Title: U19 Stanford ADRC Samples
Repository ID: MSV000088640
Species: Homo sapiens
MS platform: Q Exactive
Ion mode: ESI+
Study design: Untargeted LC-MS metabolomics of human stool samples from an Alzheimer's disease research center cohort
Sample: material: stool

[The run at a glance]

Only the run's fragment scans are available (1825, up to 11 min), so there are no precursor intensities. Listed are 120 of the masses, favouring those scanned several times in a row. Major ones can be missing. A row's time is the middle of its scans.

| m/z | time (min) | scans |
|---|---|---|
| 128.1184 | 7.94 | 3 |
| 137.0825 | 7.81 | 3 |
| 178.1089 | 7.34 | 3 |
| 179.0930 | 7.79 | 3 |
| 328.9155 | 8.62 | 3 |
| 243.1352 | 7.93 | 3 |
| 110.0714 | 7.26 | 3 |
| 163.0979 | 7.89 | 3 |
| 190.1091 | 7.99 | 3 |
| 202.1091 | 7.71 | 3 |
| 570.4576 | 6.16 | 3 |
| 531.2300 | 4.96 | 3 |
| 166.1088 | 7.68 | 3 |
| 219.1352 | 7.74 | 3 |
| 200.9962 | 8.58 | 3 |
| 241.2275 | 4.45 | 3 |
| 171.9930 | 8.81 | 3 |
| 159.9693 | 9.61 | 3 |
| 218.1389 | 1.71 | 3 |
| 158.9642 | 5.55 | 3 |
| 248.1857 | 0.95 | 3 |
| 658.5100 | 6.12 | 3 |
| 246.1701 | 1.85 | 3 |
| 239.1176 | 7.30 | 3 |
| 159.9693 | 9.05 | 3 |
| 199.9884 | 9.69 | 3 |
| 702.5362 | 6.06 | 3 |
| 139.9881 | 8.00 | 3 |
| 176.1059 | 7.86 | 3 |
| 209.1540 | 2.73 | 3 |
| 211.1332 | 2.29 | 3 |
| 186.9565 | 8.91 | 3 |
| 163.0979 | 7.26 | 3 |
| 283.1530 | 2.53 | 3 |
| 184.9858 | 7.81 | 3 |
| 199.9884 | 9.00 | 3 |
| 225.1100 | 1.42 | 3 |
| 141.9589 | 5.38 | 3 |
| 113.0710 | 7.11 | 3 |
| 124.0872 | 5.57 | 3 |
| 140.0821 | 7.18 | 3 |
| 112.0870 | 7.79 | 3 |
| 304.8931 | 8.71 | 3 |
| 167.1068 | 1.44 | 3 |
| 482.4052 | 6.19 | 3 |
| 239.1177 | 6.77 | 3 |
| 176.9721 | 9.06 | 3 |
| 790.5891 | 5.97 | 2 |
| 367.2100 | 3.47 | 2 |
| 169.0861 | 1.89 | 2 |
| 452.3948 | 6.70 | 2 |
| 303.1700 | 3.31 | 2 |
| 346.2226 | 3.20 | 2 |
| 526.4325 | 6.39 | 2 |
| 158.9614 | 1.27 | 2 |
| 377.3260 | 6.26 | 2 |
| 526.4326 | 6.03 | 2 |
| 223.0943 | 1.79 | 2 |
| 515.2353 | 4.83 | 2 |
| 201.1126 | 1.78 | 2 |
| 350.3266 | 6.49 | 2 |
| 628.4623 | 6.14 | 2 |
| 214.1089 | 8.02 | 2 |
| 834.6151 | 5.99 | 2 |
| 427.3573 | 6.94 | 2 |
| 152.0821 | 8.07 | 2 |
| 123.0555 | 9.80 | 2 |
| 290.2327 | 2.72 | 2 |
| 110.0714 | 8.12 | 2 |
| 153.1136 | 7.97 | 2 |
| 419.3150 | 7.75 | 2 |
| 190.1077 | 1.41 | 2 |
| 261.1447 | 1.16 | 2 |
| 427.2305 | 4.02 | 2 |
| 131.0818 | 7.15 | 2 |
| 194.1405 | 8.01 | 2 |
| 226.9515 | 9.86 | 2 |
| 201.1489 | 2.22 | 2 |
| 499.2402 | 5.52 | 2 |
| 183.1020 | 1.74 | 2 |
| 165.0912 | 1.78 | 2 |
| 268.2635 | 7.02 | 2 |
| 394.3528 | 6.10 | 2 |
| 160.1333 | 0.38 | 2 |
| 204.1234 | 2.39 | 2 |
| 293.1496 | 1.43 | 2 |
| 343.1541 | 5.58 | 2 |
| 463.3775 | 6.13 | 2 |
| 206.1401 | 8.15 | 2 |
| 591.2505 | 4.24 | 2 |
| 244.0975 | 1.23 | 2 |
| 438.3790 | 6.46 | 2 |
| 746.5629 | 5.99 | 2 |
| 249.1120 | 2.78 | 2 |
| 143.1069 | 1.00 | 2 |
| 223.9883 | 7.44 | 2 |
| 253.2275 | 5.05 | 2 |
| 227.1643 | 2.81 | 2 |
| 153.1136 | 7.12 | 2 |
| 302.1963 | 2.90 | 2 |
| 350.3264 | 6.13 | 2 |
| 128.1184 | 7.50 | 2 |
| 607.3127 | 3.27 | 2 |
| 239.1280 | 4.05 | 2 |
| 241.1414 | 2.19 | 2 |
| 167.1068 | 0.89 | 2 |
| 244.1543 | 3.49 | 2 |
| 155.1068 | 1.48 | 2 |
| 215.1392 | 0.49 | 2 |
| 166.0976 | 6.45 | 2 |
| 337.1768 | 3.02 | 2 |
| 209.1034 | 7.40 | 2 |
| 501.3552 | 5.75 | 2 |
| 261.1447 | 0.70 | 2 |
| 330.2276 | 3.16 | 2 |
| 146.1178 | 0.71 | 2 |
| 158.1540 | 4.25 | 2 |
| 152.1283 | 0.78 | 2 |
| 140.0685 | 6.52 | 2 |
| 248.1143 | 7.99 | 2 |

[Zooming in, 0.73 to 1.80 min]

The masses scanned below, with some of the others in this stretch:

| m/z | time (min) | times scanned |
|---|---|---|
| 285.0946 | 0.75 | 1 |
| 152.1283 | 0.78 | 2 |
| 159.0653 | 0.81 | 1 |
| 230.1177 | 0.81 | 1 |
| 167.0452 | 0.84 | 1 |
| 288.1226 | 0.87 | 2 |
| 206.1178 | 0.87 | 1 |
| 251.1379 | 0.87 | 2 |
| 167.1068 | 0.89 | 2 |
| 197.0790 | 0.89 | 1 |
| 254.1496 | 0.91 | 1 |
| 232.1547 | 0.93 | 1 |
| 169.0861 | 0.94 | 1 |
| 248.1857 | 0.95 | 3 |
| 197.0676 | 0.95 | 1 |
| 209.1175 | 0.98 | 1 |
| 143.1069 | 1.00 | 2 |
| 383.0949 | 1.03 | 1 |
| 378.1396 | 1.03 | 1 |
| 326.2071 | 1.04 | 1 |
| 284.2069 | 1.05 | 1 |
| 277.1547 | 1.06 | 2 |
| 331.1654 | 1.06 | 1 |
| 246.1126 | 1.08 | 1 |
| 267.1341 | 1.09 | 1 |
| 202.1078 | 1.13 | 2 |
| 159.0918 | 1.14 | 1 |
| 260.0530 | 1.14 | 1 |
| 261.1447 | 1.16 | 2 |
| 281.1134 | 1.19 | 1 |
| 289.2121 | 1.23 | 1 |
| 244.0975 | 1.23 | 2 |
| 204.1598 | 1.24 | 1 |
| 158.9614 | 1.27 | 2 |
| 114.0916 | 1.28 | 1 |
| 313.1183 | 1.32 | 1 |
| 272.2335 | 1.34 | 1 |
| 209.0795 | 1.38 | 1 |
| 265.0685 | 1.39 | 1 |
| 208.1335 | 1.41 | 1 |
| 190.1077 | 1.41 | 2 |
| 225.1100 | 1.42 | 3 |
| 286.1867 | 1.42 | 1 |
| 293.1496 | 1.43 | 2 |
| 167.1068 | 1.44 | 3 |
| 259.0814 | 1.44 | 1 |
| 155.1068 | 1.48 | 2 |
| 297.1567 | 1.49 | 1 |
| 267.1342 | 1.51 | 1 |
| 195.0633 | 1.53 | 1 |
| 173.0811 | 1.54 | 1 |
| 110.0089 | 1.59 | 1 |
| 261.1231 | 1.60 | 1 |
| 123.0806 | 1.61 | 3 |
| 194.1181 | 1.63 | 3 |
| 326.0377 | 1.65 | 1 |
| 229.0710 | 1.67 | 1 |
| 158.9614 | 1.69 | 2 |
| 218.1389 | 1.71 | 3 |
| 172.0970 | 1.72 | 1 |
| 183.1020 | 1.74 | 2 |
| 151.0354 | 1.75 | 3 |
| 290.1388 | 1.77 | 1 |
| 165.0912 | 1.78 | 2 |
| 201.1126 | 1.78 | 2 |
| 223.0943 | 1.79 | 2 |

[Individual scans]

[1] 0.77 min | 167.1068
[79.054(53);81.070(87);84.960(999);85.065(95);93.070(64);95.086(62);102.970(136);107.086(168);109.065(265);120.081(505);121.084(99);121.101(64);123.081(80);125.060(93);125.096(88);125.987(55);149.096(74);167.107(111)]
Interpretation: Losses from the precursor: C2H4O2 to 107.086. Small ions: 149.096 C10H13O+, 125.096 C8H13O+, 125.060 C7H9O2+, 123.081 C8H11O+, 121.101 C9H13+, 120.081 C8H10N+, 109.065 C7H9O+, 107.086 C8H11+, 95.086 C7H11+, 93.070 C7H9+, 85.065 C5H9O+, 81.070 C6H9+, 79.054 C6H7+. Possible markers: 120.081 (phenylalanine immonium). No confident formula. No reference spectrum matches.

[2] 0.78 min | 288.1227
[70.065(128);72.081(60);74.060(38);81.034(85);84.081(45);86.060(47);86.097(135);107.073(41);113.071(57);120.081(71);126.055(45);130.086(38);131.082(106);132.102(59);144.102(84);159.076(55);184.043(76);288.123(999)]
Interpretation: C16H18NO4+; most likely C16H17NO4 as [M+H]+. No structure assigned. A better scan would help confirm this. (p = 0.71).
Peaks:
- 70.065 C4H8N+
- 72.081 C4H10N+
- 74.060 C3H8NO+
- 81.034 C5H5O+
- 84.081 C5H10N+
- 86.060 C4H8NO+
- 86.097 C5H12N+
- 107.073 C7H9N+•
- 120.081 C8H10N+ loss of C8H8O4
- 126.055 C6H8NO2+ loss of C10H10O2
- 130.086 C6H12NO2+ loss of C10H6O2
- 288.123 C16H18NO4+ precursor

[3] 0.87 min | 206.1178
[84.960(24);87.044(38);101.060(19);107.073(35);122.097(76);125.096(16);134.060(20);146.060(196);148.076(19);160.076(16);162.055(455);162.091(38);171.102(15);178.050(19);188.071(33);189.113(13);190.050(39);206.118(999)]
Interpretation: Tentative composition C12H16NO2+. (p = 0.51).
Peaks:
- 87.044 C4H7O2+ loss of C8H9N
- 101.060 C5H9O2+ loss of C7H7N
- 122.097 C8H12N+ loss of C4H4O2
- 134.060 C8H8NO+ loss of C4H8O
- 146.060 C9H8NO+ loss of C3H8O
- 148.076 C9H10NO+ loss of C3H6O
- 162.055 C9H8NO2+ loss of C3H8
- 162.091 C10H12NO+ loss of C2H4O
- 206.118 C12H16NO2+ precursor

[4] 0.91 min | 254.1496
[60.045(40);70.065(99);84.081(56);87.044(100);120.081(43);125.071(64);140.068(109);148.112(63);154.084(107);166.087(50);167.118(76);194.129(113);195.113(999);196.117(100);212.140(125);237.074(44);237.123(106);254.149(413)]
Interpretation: C12H20N3O3+; most likely C12H19N3O3 as [M+H]+. No structure assigned. (p = 0.90).
Peaks:
- 60.045 C2H6NO+ loss of C10H14N2O2
- 70.065 C4H8N+ loss of C8H12N2O3
- 84.081 C5H10N+ loss of C7H10N2O3
- 87.044 C4H7O2+ loss of C8H13N3O
- 120.081 C8H10N+ loss of C4H10N2O3
- 125.071 C6H9N2O+ loss of C6H11NO2
- 148.112 C10H14N+ loss of C2H6N2O3
- 166.087 C9H12NO2+ loss of C3H8N2O
- 167.118 C9H15N2O+ loss of C3H5NO2
- 194.129 C10H16N3O+ loss of C2H4O2
- 195.113 C10H15N2O2+ loss of C2H5NO
- 212.140 C10H18N3O2+ loss of C2H2O
- 237.123 C12H17N2O3+ loss of NH3
- 254.149 C12H20N3O3+ precursor
Chance of each structure for C12H19N3O3 [M+H]+:
- 0.22 CC(=O)NCCCC1NC(=O)C2CCCN2C1=O (in silico)
- 0.78 something else

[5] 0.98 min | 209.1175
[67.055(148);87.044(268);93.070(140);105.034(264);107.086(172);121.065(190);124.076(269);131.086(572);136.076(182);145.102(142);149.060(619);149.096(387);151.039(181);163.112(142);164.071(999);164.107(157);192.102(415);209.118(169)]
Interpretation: Composition C12H17O3+; not identified further. (p = 0.99).
Peaks:
- 67.055 C5H7+ loss of C7H10O3
- 87.044 C4H7O2+ loss of C8H10O
- 93.070 C7H9+ loss of C5H8O3
- 105.034 C7H5O+ loss of C5H12O2
- 107.086 C8H11+ loss of C4H6O3
- 121.065 C8H9O+ loss of C4H8O2
- 131.086 C10H11+ loss of C2H6O3
- 145.102 C11H13+ loss of CH2O2 + H2O
- 149.060 C9H9O2+ loss of C3H8O
- 149.096 C10H13O+ loss of C2H4O2
- 151.039 C8H7O3+ loss of C4H10
- 163.112 C11H15O+ loss of CH2O2
- 209.118 C12H17O3+ precursor
Chance of each structure for C12H16O3 [M+H]+:
- 0.08 2-[4-oxo-5-[(Z)-pent-2-enyl]cyclopent-2-en-1-yl]acetic acid, CCC=CCC1C(=O)C=CC1CC(=O)O
- 0.04 O=C1CC2CCC(=O)C2CC=CCCO1
- 0.88 something else

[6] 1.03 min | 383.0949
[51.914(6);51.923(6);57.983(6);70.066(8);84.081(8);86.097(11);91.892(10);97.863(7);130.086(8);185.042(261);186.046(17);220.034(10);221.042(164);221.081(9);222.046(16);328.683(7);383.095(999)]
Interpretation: C15H20NaO10+; most likely C15H20O10 as [M+Na]+. No structure assigned. (p = 0.97).
Peaks:
- 185.042 C6H10NaO5+ loss of C9H10O5
- 221.042 C9H10NaO5+ loss of C6H10O5
- 383.095 C15H20NaO10+ precursor
Chance of each structure for C15H20O10 [M+Na]+:
- 0.07 Benzoic acid + 1O, 2MeO, O-Hex, COc1cc(C(=O)OC2OC(CO)C(O)C(O)C2O)cc(OC)c1O
- 0.07 Glucosyringic acid, COc1cc(C(=O)O)cc(OC)c1OC1OC(CO)C(O)C(O)C1O
- 0.86 something else

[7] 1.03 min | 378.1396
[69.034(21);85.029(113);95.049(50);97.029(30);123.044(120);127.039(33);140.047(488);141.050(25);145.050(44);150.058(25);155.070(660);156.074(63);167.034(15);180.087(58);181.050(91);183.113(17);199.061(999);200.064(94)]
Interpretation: Appears at about the same time as scan 6, and the two masses fit one molecule, C15H20O10, as [M+Na]+ there and [M+NH4]+ here. Glucosyringic acid, COc1cc(C(=O)O)cc(OC)c1OC1OC(CO)C(O)C(O)C1O or a close isomer (C15H20O10, [M+NH4]+). (p = 0.94).
Peaks:
- 85.029 C4H5O2+
- 95.049 C6H7O+
- 123.044 C7H7O2+
- 140.047 C7H8O3+•
- 145.050 C6H9O4+
- 155.070 C8H11O3+
- 180.087 C6H14NO5+ loss of C9H10O5
- 181.050 C9H9O4+ loss of C6H15NO6
- 199.061 C9H11O5+ loss of C6H13NO5
Chance of each structure for C15H20O10 [M+NH4]+:
- 0.40 Glucosyringic acid, COc1cc(C(=O)O)cc(OC)c1OC1OC(CO)C(O)C(O)C1O
- 0.12 Benzoic acid + 1O, 2MeO, O-Hex, COc1cc(C(=O)OC2OC(CO)C(O)C(O)C2O)cc(OC)c1O
- 0.48 something else

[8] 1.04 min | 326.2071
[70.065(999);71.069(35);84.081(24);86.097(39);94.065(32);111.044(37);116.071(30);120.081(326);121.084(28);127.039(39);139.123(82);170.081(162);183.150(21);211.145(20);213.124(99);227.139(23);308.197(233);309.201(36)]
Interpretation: C16H28N3O4+; most likely C16H27N3O4 as [M+H]+. No structure assigned. (p = 0.86).
Peaks:
- 70.065 C4H8N+
- 120.081 C8H10N+
- 139.123 C8H15N2+ loss of C8H13NO4
- 170.081 C8H12NO3+ loss of C8H16N2O
- 213.124 C10H17N2O3+ loss of C6H11NO
- 308.197 C16H26N3O3+ loss of H2O
Chance of each structure for C16H27N3O4 [M+H]+:
- 0.18 Ile-Pro-Pro, CCC(C)C(N)C(=O)N1CCCC1C(=O)N1CCCC1C(=O)O
- 0.11 Leu-Pro-Pro, CC(C)CC(N)C(=O)N1CCCC1C(=O)N1CCCC1C(=O)O
- 0.03 Pro-Ile-Pro, CCC(C)C(NC(=O)C1CCCN1)C(=O)N1CCCC1C(=O)O
- 0.68 something else

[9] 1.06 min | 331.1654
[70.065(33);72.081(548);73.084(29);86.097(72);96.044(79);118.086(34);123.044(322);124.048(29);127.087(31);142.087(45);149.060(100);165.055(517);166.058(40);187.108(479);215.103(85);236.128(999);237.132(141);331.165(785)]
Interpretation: Tentative composition C18H23N2O4+. (p = 0.73).
Peaks:
- 72.081 C4H10N+
- 86.097 C5H12N+
- 96.044 C5H6NO+
- 123.044 C7H7O2+
- 142.087 C7H12NO2+ loss of C11H11NO2
- 149.060 C9H9O2+ loss of C9H14N2O2
- 165.055 C9H9O3+ loss of C9H14N2O
- 187.108 C8H15N2O3+ loss of C10H8O
- 215.103 C9H15N2O4+ loss of C9H8
- 236.128 C13H18NO3+ loss of C5H5NO
- 331.165 C18H23N2O4+ precursor

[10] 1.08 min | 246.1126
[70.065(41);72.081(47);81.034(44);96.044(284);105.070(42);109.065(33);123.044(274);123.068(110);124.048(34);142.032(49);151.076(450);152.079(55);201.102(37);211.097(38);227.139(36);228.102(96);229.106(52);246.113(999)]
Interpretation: Composition C14H16NO3+; not identified further. (p = 0.98).
Peaks:
- 70.065 C4H8N+ loss of C10H8O3
- 72.081 C4H10N+ loss of C10H6O3
- 81.034 C5H5O+ loss of C9H11NO2
- 96.044 C5H6NO+ loss of C9H10O2
- 105.070 C8H9+ loss of C6H7NO3
- 109.065 C7H9O+ loss of C7H7NO2
- 123.044 C7H7O2+ loss of C7H9NO
- 123.068 C7H9NO+•
- 151.076 C9H11O2+ loss of C5H5NO
- 228.102 C14H14NO2+ loss of H2O
- 246.113 C14H16NO3+ precursor

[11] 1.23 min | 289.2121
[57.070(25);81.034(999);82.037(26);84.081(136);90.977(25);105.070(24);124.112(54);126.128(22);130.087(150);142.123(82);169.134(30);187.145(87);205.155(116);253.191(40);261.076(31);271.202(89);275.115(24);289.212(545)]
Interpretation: C14H29N2O4+; most likely C14H28N2O4 as [M+H]+. No structure assigned. (p = 0.83).
Peaks:
- 81.034 C5H5O+
- 84.081 C5H10N+
- 124.112 C8H14N+ loss of C6H15NO4
- 130.087 C6H12NO2+ loss of C8H17NO2
- 142.123 C8H16NO+ loss of C6H13NO3
- 187.145 C9H19N2O2+ loss of C5H10O2
- 205.155 C9H21N2O3+ loss of C5H8O
- 271.202 C14H27N2O3+ loss of H2O
- 289.212 C14H29N2O4+ precursor

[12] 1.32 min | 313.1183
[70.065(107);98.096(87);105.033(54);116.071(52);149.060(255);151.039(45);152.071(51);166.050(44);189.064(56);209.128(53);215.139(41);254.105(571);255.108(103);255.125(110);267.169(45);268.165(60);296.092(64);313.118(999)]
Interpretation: Formula C17H16N2O4 ([M+H]+), rings plus double bonds: 11. No structure assigned.
Peaks:
- 70.065 C4H8N+
- 105.033 C7H5O+
- 116.071 C5H10NO2+ loss of C12H7NO2
- 149.060 C9H9O2+ loss of C8H8N2O2
- 151.039 C8H7O3+ loss of C9H10N2O
- 152.071 C8H10NO2+ loss of C9H7NO2
- 166.050 C8H8NO3+ loss of C9H9NO
- 254.105 C15H14N2O2+•
- 255.125 C16H17NO2+•
- 296.092 C17H14NO4+ loss of NH3
- 313.118 C17H17N2O4+ precursor

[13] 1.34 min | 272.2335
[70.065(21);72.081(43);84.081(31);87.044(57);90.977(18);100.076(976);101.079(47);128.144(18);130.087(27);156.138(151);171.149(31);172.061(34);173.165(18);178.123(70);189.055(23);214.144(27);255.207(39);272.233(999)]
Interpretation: C14H30N3O2+; most likely C14H29N3O2 as [M+H]+. No structure assigned. (p = 0.86).
Peaks:
- 72.081 C4H10N+
- 87.044 C4H7O2+ loss of C10H23N3
- 100.076 C5H10NO+ loss of C9H20N2O
- 156.138 C9H18NO+ loss of C5H12N2O
- 272.233 C14H30N3O2+ precursor

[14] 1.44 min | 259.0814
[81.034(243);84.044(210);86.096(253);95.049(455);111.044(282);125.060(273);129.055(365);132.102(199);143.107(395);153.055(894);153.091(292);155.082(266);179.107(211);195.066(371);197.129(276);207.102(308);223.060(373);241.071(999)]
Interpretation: Formula C11H14O7 ([M+H]+), rings plus double bonds: 5. No structure assigned.
Peaks:
- 81.034 C5H5O+ loss of C6H10O6
- 95.049 C6H7O+ loss of C5H8O6
- 111.044 C6H7O2+ loss of C5H8O5
- 125.060 C7H9O2+ loss of C4H6O5
- 129.055 C6H9O3+ loss of C5H6O4
- 143.107 C8H15O2+ loss of C3O5
- 153.055 C8H9O3+ loss of C3H6O4
- 153.091 C9H13O2+ loss of C2H2O5
- 195.066 C10H11O4+ loss of CH2O2 + H2O
- 223.060 C11H11O5+ loss of 2 H2O
- 241.071 C11H13O6+ loss of H2O

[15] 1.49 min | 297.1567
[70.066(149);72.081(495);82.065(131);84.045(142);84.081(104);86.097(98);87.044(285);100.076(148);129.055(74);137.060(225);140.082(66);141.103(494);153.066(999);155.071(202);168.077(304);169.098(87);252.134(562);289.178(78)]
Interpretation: Losses from the precursor: CH3NO to 252.134. Small ions: 169.098 C8H13N2O2+, 168.077 C7H10N3O2+, 153.066 C7H9N2O2+, 141.103 C7H13N2O+, 140.082 C6H10N3O+, 137.060 C8H9O2+, 100.076 C5H10NO+, 87.044 C4H7O2+, 86.097 C5H12N+, 84.081 C5H10N+, 84.045 C4H6NO+, 82.065 C5H8N+, 72.081 C4H10N+, 70.066 C4H8N+. No confident formula. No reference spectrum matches.

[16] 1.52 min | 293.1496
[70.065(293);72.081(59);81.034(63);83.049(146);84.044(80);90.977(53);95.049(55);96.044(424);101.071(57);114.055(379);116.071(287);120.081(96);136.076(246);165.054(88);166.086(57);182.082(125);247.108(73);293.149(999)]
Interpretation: Tentative composition C15H21N2O4+. (p = 0.85).
Peaks:
- 70.065 C4H8N+
- 72.081 C4H10N+
- 81.034 C5H5O+
- 83.049 C5H7O+
- 84.044 C4H6NO+
- 95.049 C6H7O+ loss of C9H14N2O3
- 96.044 C5H6NO+ loss of C10H15NO3
- 101.071 C4H9N2O+ loss of C11H12O3
- 114.055 C5H8NO2+ loss of C10H13NO2
- 116.071 C5H10NO2+ loss of C10H11NO2
- 120.081 C8H10N+ loss of C7H11NO4
- 136.076 C8H10NO+ loss of C7H11NO3
- 165.054 C9H9O3+ loss of C6H12N2O
- 166.086 C9H12NO2+ loss of C6H9NO2
- 182.082 C9H12NO3+ loss of C6H9NO
- 247.108 C13H15N2O3+ loss of C2H6O
- 293.149 C15H21N2O4+ precursor

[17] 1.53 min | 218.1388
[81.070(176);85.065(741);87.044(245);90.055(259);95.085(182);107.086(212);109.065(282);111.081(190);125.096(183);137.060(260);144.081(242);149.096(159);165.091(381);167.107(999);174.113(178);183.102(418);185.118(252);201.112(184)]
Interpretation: Composition C10H20NO4+; not identified further. (p = 1.00).
Peaks:
- 81.070 C6H9+ loss of C4H11NO4
- 85.065 C5H9O+ loss of C5H11NO3
- 87.044 C4H7O2+ loss of C6H13NO2
- 95.085 C7H11+ loss of C3H9NO4
- 107.086 C8H11+
- 109.065 C7H9O+
- 111.081 C7H11O+ loss of C3H9NO3
- 125.096 C8H13O+ loss of C2H7NO3
- 137.060 C8H9O2+
- 165.091 C10H13O2+ loss of 2 H2O + NH3
- 174.113 C8H16NO3+ loss of C2H4O
- 183.102 C10H15O3+ loss of H2O + NH3
- 201.112 C10H17O4+ loss of NH3

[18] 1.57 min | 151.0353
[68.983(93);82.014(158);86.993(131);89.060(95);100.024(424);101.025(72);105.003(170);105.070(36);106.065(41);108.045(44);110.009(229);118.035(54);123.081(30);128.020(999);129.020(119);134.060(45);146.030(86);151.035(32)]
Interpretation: Likely magnesium adduct ion: MgC5H7N2O2+. (p = 0.79)

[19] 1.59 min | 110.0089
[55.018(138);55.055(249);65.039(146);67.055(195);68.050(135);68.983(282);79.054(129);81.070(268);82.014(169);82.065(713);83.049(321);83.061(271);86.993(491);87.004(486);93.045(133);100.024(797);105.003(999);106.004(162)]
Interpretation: Likely magnesium adduct ion: MgC3H4NO2+. (p = 0.79)

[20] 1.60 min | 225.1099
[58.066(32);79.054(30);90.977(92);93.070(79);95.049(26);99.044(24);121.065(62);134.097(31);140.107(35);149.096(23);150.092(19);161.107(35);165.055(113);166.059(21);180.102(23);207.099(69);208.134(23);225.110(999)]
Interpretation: C10H18NaO4+; most likely C10H18O4 as [M+Na]+. No structure assigned.

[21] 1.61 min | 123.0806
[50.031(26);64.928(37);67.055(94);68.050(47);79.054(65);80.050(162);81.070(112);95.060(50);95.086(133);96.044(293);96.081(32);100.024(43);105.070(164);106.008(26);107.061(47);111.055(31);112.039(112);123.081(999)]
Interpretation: Composition C8H11O+; not identified further. May be an in-source fragment.

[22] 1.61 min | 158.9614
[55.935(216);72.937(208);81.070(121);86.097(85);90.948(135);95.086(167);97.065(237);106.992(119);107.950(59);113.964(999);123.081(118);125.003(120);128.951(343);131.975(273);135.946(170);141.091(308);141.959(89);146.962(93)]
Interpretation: Likely salt cluster ion. (p = 0.80)

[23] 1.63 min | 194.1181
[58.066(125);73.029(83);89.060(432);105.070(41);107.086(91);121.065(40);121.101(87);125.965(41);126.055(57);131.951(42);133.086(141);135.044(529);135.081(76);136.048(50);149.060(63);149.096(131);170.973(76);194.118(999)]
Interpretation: C11H16NO2+; most likely C11H15NO2 as [M+H]+. No structure assigned. (p = 0.82).
Peaks:
- 58.066 C3H8N+ loss of C8H8O2
- 73.029 C3H5O2+ loss of C8H11N
- 105.070 C8H9+ loss of C3H7NO2
- 107.086 C8H11+ loss of C3H5NO2
- 121.065 C8H9O+ loss of C3H7NO
- 121.101 C9H13+ loss of C2H3NO2
- 126.055 C6H8NO2+ loss of C5H8
- 135.044 C8H7O2+ loss of C3H9N
- 135.081 C9H11O+ loss of C2H5NO
- 149.060 C9H9O2+ loss of C2H7N
- 149.096 C10H13O+ loss of CH3NO
- 194.118 C11H16NO2+ precursor

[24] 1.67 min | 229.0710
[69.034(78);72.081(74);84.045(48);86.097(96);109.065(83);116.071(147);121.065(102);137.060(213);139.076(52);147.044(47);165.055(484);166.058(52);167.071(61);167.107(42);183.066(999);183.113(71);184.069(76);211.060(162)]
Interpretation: C10H13O6+; most likely C10H12O6 as [M+H]+. No structure assigned. (p = 0.95).
Peaks:
- 69.034 C4H5O+ loss of C6H8O5
- 109.065 C7H9O+ loss of C3H4O5
- 121.065 C8H9O+ loss of C2H4O5
- 137.060 C8H9O2+ loss of C2H4O4
- 139.076 C8H11O2+ loss of C2H2O4
- 147.044 C9H7O2+
- 165.055 C9H9O3+ loss of CH2O2 + H2O
- 167.071 C9H11O3+ loss of CH2O3
- 183.066 C9H11O4+ loss of CH2O2
- 211.060 C10H11O5+ loss of H2O
Chance of each structure for C10H12O6 [M+H]+:
- 0.20 CC1(C(=O)O)C=C(O)C(C)(C(=O)O)C=C1O
- 0.17 O=C(O)C1CC2(C(=O)O)C=CC(O)C(C2)O1
- 0.63 something else

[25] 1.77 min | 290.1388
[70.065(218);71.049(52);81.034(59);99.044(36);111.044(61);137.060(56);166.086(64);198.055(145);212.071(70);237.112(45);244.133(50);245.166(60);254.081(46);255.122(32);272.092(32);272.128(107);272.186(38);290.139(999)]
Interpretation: C16H20NO4+; most likely C16H19NO4 as [M+H]+. No structure assigned. (p = 0.70).
Peaks:
- 70.065 C4H8N+
- 71.049 C4H7O+
- 81.034 C5H5O+
- 99.044 C5H7O2+ loss of C11H13NO2
- 111.044 C6H7O2+ loss of C10H13NO2
- 137.060 C8H9O2+ loss of C8H11NO2
- 166.086 C9H12NO2+ loss of C7H8O2
- 212.071 C13H10NO2+
- 237.112 C13H17O4+ loss of C3H3N
- 244.133 C15H18NO2+ loss of CH2O2
- 272.128 C16H18NO3+ loss of H2O
- 290.139 C16H20NO4+ precursor

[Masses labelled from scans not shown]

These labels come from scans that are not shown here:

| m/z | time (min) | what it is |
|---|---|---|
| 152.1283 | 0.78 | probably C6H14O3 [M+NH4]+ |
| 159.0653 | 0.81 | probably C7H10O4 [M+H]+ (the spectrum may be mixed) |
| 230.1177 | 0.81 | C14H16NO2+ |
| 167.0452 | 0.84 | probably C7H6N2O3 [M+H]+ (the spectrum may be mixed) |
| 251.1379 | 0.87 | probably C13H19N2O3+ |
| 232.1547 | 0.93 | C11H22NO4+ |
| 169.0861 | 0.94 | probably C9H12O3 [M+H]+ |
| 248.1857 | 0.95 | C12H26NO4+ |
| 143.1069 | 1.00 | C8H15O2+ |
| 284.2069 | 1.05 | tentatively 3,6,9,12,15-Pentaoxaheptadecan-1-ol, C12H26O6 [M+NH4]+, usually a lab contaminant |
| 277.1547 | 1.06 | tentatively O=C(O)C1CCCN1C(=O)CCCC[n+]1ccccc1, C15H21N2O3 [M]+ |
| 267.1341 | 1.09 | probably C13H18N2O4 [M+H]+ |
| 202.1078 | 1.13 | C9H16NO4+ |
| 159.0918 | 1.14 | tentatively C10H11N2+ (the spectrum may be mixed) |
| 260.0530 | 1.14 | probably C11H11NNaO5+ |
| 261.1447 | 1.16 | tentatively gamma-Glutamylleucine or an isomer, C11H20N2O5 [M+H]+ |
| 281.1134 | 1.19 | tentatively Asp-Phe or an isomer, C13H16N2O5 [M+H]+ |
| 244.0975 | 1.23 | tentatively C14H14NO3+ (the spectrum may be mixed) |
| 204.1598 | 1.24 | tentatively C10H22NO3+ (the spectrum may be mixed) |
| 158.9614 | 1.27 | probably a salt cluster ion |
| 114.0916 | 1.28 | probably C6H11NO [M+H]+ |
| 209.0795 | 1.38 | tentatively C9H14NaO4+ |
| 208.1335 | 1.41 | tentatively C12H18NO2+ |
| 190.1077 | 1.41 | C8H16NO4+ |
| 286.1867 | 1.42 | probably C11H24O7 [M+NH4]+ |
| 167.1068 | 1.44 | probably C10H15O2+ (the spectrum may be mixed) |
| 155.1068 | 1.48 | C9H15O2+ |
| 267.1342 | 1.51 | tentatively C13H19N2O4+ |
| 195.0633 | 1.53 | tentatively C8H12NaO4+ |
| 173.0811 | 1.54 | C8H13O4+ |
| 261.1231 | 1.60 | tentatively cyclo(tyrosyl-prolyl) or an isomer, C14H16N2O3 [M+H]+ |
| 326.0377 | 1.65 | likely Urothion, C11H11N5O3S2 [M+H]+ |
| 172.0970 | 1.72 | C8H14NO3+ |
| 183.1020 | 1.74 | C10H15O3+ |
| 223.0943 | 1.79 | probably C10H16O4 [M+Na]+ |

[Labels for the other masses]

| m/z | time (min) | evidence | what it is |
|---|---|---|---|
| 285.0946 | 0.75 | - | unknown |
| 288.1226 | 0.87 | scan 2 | probably C16H17NO4 [M+H]+ |
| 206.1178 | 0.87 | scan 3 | tentatively C12H16NO2+ |
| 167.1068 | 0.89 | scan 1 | unknown |
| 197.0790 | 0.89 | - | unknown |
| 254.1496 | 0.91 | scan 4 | probably C12H19N3O3 [M+H]+ |
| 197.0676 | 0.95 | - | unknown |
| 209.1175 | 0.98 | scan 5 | C12H17O3+ |
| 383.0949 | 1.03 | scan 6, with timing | probably [M+Na]+ of the molecule that gives 378.1396 (Glucosyringic acid or an isomer) |
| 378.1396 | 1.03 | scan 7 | Glucosyringic acid or an isomer, C15H20O10 [M+NH4]+ |
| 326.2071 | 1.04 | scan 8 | probably C16H27N3O4 [M+H]+ |
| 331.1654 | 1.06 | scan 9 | tentatively C18H23N2O4+ |
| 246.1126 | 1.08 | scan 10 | C14H16NO3+ |
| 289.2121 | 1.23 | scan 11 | probably C14H28N2O4 [M+H]+ |
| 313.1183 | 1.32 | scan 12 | probably C17H16N2O4 [M+H]+ |
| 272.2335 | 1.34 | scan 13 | probably C14H29N3O2 [M+H]+ |
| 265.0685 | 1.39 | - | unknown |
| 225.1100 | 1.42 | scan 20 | probably C10H18O4 [M+Na]+ |
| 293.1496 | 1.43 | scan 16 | tentatively C15H21N2O4+ |
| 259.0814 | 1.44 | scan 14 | probably C11H14O7 [M+H]+ |
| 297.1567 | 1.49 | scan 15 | unknown |
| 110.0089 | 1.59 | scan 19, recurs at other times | probably a magnesium adduct ion (perhaps background, or a peak's tail) |
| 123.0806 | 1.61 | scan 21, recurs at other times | probably C8H11O+ (perhaps background, or a peak's tail) |
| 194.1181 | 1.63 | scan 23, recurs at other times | probably C11H15NO2 [M+H]+ (perhaps background, or a peak's tail) |
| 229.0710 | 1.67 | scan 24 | probably C10H12O6 [M+H]+ |
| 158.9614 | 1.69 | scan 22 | probably a salt cluster ion |
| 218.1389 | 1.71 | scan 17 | C10H20NO4+ |
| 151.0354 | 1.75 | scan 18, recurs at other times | probably a magnesium adduct ion (perhaps background, or a peak's tail) |
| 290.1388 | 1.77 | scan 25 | probably C16H19NO4 [M+H]+ |
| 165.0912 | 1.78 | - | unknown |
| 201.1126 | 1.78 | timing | probably [M+H]+ of the molecule that gives 223.0943 (C10H16O4) |

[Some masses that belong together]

- At 1.03 min, 2 masses probably come from one molecule, Glucosyringic acid or an isomer (C15H20O10): 378.1396 [M+NH4]+ and 383.0949 [M+Na]+.
- At 1.79 min, 2 masses probably come from one molecule, C10H16O4: 223.0943 [M+Na]+ and 201.1126 [M+H]+.